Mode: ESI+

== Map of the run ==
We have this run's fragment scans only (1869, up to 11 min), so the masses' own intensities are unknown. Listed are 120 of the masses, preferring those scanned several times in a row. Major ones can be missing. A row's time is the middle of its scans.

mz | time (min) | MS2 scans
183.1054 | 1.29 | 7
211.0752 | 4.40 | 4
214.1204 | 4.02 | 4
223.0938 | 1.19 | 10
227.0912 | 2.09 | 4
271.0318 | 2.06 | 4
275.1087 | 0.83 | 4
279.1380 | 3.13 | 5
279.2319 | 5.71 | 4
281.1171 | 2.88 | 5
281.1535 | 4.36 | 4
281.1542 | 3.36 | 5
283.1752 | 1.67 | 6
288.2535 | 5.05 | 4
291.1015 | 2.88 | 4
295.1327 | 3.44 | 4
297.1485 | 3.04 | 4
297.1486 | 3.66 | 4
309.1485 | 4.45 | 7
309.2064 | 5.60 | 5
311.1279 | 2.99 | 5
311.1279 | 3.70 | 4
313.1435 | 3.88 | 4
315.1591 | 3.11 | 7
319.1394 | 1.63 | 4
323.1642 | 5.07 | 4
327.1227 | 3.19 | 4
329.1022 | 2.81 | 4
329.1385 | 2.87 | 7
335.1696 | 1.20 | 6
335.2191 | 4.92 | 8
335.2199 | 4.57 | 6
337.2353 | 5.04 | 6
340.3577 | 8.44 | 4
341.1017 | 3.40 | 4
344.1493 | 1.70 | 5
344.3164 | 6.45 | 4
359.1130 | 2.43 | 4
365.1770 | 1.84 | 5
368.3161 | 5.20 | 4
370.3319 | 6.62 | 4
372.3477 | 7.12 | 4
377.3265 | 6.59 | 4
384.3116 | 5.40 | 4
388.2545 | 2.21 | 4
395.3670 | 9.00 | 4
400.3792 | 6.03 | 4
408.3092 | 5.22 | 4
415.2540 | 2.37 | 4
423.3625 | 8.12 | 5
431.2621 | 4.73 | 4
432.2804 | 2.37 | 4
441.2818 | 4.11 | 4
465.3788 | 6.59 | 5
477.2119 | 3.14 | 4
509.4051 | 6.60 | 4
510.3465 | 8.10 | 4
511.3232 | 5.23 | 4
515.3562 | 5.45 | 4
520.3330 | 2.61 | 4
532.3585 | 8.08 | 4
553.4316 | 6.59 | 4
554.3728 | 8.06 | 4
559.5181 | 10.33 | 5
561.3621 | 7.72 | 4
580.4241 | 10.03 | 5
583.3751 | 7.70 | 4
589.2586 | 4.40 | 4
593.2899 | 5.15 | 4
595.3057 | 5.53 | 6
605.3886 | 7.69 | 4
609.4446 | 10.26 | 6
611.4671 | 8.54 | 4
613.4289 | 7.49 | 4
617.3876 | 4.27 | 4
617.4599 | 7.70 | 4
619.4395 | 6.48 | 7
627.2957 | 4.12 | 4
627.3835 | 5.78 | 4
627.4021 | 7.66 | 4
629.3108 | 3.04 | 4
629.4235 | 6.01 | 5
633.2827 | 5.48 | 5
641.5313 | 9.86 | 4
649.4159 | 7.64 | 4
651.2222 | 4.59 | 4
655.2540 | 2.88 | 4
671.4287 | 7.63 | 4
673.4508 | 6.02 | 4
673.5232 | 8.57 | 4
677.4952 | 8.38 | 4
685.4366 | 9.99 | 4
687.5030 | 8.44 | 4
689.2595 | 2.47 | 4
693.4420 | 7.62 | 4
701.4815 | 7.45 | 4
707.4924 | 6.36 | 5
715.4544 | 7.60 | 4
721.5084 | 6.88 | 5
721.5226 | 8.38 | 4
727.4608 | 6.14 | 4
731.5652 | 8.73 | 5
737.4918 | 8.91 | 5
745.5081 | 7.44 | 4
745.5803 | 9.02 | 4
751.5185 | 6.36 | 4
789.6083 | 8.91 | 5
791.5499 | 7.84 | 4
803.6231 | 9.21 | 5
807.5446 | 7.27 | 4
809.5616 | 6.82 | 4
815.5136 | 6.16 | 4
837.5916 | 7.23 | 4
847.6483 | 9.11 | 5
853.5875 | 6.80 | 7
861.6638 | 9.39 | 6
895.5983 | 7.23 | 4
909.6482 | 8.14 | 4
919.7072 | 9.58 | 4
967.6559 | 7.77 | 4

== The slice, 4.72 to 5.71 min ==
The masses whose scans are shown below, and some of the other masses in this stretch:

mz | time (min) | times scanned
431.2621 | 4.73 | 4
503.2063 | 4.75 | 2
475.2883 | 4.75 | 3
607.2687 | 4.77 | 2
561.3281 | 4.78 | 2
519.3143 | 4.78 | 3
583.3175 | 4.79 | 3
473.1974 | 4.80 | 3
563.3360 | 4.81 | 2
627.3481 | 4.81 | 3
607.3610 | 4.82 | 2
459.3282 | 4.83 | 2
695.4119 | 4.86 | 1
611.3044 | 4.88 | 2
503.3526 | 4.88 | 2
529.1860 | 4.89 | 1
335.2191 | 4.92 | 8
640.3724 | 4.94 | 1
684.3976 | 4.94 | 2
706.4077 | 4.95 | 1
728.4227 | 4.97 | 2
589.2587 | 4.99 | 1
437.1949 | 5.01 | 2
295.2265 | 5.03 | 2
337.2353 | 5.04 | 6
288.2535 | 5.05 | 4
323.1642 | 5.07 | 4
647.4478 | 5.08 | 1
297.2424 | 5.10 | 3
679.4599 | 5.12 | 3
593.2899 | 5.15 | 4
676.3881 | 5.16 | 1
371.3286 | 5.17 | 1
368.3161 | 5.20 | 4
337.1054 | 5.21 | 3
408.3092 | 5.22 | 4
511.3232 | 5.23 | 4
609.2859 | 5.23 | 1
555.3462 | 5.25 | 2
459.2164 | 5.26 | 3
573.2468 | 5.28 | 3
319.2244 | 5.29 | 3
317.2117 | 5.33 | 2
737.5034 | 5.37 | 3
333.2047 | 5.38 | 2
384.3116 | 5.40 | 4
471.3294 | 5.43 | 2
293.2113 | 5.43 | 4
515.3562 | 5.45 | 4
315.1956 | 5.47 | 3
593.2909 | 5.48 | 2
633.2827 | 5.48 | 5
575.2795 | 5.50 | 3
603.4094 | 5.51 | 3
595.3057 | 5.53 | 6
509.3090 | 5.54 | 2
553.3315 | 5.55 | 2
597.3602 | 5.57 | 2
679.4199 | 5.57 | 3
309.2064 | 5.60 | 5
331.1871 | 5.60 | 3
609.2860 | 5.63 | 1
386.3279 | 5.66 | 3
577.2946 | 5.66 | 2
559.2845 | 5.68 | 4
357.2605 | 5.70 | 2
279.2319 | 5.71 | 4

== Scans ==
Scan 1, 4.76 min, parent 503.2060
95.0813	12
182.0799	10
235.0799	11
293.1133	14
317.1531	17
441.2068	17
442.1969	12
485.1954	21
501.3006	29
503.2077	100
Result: Precursor loses H2O to 485.1954.

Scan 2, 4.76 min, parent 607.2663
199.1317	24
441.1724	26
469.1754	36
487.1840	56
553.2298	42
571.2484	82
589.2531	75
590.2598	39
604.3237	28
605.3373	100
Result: Precursor loses H2O to 589.2531.

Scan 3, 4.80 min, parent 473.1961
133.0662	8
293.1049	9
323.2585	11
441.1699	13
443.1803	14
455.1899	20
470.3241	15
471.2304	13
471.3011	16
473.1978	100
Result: Tentative composition C24H34NaO6S+.

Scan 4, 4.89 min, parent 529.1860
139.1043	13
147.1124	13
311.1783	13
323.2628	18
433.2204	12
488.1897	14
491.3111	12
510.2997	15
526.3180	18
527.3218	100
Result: By mass alone: 147.1124 C6H15N2O2+.

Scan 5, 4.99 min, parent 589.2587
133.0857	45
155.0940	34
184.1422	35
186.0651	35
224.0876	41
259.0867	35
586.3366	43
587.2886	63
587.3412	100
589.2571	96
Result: By mass alone: 133.0857 C6H13O3+. Commonly read as 133.0857 (polyethylene glycol unit), though other structures fit.

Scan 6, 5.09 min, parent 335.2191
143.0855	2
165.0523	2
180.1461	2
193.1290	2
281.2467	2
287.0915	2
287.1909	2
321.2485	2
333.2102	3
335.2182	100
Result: Tentative composition C18H32NaO4+. A better scan would help confirm this.

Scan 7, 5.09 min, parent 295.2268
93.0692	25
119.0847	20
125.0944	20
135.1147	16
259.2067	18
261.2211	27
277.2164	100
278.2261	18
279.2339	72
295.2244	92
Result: Precursor loses H2O to 277.2164. By mass alone: 119.0847 C9H11+, 93.0692 C7H9+.

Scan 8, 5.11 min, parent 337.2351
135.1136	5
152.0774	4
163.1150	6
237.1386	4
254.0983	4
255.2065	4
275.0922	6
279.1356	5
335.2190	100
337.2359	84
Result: Ion C18H34NaO4+, likely [M+Na]+ of C18H34O4; structure open.

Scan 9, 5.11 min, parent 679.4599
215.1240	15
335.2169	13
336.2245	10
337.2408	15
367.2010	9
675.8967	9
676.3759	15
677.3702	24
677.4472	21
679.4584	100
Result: Tentative composition C33H68NaO12+. This ion alone may not settle the call.

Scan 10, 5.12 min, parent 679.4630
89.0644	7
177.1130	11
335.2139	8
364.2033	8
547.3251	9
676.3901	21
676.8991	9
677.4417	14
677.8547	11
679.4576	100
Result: Tentative composition C33H68NaO12+. This ion alone may not settle the call.

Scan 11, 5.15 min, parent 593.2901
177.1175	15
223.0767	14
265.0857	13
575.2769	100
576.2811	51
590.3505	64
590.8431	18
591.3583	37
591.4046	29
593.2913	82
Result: Precursor loses H2O to 575.2769.

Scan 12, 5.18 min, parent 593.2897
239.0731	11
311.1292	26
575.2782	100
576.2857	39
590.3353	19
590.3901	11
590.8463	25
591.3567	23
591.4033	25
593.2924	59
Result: Formula candidates: C30H45N2O8S+ 0.30. Precursor loses H2O to 575.2782.

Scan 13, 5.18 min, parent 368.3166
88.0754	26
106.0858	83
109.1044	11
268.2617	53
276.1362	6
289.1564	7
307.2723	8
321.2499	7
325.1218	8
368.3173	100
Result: Tentatively the lipid FA 18:2 amide of diethanolamine (C22H41NO3, [M+H]+).
Peak assignments:
m/z 88.0754 C4H10NO+
m/z 106.0858 C4H12NO2+
m/z 368.3173 C22H42NO3+ (precursor)

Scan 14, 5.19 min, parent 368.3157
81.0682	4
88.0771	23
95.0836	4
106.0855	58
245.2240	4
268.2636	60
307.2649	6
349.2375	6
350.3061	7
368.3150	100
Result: Probably FA 18:2 amide of diethanolamine, C22H41NO3, as [M+H]+.
Peak assignments:
m/z 106.0855 C4H12NO2+
m/z 268.2636 C17H34NO+
m/z 350.3061 C22H40NO2+ (H2O lost)
m/z 368.3150 C22H42NO3+ (precursor)

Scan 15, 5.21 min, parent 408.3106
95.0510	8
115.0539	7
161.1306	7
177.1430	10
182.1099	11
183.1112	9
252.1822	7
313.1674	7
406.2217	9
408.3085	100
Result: Tentative composition C24H42NO4+.

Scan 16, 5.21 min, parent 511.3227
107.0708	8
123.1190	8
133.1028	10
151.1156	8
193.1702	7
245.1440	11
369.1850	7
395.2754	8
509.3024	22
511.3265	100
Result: By mass alone: 107.0708 C4H11O3+.

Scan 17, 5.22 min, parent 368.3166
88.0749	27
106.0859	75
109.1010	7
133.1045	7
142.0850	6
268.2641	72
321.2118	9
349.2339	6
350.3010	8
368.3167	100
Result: Tentatively the lipid FA 18:2 amide of diethanolamine (C22H41NO3, [M+H]+).
Peak assignments:
m/z 88.0749 C4H10NO+
m/z 106.0859 C4H12NO2+
m/z 109.1010 C8H13+
m/z 268.2641 C17H34NO+
m/z 368.3167 C22H42NO3+ (precursor)

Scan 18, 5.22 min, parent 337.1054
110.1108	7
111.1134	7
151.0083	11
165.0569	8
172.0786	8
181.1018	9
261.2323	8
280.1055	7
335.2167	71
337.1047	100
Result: Tentative composition C18H18NaO5+. A better scan would help confirm this.

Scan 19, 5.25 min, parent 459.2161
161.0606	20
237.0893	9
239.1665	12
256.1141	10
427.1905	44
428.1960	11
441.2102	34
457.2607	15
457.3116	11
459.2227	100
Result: Precursor loses CH4O to 427.1905.

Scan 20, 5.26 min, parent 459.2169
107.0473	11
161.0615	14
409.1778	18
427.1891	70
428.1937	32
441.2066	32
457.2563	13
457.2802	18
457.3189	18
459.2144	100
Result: Precursor loses H2O to 441.2066, CH4O to 427.1891.

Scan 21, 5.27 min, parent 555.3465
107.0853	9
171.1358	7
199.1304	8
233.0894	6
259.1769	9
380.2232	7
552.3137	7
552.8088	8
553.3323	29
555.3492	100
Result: By mass alone: 107.0853 C8H11+.

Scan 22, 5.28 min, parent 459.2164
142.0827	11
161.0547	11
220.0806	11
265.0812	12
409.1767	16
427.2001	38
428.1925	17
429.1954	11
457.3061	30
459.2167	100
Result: Unknown.

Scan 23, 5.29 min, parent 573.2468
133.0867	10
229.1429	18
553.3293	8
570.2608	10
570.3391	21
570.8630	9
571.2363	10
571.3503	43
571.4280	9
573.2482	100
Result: No confident match or formula.

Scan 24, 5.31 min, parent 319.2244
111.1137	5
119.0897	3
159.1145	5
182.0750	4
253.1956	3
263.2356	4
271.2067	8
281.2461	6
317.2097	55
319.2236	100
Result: Tentative composition C18H32NaO3+. This ion alone may not settle the call.

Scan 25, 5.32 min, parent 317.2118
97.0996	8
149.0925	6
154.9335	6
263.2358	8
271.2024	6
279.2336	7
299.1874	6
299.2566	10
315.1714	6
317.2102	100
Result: The ion is C20H29O3+. A better scan would help confirm this.

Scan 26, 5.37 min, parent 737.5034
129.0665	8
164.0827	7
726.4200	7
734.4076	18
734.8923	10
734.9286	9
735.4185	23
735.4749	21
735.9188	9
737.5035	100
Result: The ion is C36H74NaO13+. This ion alone may not settle the call.

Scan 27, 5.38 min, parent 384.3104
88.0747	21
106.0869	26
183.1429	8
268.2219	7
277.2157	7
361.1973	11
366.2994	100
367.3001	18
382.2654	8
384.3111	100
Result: The ion is C22H42NO4+.
Peak assignments:
m/z 88.0747 C4H10NO+
m/z 106.0869 C4H12NO2+
m/z 366.2994 C22H40NO3+ (H2O lost)
m/z 384.3111 C22H42NO4+ (precursor)

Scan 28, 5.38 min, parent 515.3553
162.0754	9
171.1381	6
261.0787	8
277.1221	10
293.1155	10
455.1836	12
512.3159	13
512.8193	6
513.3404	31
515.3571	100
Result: Tentative composition C28H51O8+. A better scan would help confirm this.

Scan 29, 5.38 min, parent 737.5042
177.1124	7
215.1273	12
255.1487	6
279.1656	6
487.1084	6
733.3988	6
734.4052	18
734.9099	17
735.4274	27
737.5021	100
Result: Tentative composition C36H74NaO13+. This ion alone may not settle the call.

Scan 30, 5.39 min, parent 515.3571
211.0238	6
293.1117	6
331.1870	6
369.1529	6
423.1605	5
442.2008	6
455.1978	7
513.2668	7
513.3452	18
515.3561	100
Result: Tentative composition C28H51O8+. A better scan would help confirm this.

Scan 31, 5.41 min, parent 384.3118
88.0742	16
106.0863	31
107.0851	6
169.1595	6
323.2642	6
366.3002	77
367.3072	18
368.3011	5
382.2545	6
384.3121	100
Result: Tentative composition C22H42NO4+.
Peak assignments:
m/z 106.0863 C4H12NO2+
m/z 107.0851 C8H11+
m/z 366.3002 C22H40NO3+ (H2O lost)
m/z 384.3121 C22H42NO4+ (precursor)

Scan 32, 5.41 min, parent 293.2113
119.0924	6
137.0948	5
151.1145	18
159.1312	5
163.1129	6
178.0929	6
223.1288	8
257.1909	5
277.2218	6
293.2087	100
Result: Precursor loses 2 H2O to 257.1909.

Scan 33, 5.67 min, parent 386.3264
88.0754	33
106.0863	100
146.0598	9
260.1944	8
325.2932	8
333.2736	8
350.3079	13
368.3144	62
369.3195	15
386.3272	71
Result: The ion is C22H44NO4+. Likely class: Fatty Acyls.
Peak assignments:
m/z 88.0754 C4H10NO+
m/z 106.0863 C4H12NO2+
m/z 368.3144 C22H42NO3+ (H2O lost)
m/z 386.3272 C22H44NO4+ (precursor)

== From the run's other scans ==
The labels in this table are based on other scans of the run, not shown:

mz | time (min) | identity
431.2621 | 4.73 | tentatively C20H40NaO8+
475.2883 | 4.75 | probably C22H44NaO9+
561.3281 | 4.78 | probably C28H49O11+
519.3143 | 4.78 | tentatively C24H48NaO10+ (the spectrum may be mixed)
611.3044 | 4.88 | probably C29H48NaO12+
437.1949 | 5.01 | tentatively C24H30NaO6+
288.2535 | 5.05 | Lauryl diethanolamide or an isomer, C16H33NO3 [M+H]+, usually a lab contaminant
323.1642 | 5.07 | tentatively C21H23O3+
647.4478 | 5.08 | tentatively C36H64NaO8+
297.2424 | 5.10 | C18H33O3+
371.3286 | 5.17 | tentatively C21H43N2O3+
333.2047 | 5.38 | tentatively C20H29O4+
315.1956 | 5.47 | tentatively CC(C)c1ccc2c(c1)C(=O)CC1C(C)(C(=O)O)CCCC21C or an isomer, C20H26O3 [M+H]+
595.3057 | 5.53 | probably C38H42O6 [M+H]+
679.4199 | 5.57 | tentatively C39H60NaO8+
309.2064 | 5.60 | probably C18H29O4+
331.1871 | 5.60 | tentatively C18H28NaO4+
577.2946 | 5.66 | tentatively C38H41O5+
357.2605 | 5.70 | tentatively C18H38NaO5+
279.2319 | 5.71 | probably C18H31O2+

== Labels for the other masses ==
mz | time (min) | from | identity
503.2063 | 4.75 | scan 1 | unlabelled
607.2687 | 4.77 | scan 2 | unlabelled
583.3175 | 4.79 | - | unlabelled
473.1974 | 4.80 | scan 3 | tentatively C24H34NaO6S+
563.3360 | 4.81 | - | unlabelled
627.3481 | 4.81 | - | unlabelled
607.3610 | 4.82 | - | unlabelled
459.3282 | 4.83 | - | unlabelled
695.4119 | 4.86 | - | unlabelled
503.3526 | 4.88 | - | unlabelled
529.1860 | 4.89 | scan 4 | unlabelled
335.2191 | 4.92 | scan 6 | tentatively C18H32NaO4+
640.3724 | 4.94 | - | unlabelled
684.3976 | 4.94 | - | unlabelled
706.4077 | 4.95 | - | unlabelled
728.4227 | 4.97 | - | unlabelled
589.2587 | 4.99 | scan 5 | unlabelled
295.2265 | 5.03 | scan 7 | unlabelled
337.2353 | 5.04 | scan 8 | probably C18H34O4 [M+Na]+
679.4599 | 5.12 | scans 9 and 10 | tentatively C33H68NaO12+
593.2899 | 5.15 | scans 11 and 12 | unlabelled
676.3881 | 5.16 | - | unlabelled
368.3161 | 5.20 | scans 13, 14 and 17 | likely FA 18:2 amide of diethanolamine, C22H41NO3 [M+H]+, usually a lab contaminant
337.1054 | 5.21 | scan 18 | tentatively C18H18NaO5+
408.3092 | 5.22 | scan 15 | tentatively C24H42NO4+
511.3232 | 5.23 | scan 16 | unlabelled
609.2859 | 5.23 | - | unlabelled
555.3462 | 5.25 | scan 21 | unlabelled
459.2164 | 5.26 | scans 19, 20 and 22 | unlabelled
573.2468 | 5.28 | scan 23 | unlabelled
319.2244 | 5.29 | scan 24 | tentatively C18H32NaO3+
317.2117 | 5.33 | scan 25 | probably C20H29O3+
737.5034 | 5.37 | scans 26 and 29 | probably C36H74NaO13+
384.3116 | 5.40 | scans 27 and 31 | C22H42NO4+
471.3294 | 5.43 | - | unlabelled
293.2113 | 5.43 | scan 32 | unlabelled
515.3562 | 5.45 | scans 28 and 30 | tentatively C28H51O8+
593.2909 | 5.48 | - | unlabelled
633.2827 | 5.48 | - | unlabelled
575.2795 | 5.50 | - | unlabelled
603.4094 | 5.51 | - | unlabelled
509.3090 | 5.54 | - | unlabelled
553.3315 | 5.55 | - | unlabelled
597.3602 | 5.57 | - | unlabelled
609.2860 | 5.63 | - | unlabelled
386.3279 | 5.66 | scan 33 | C22H44NO4+
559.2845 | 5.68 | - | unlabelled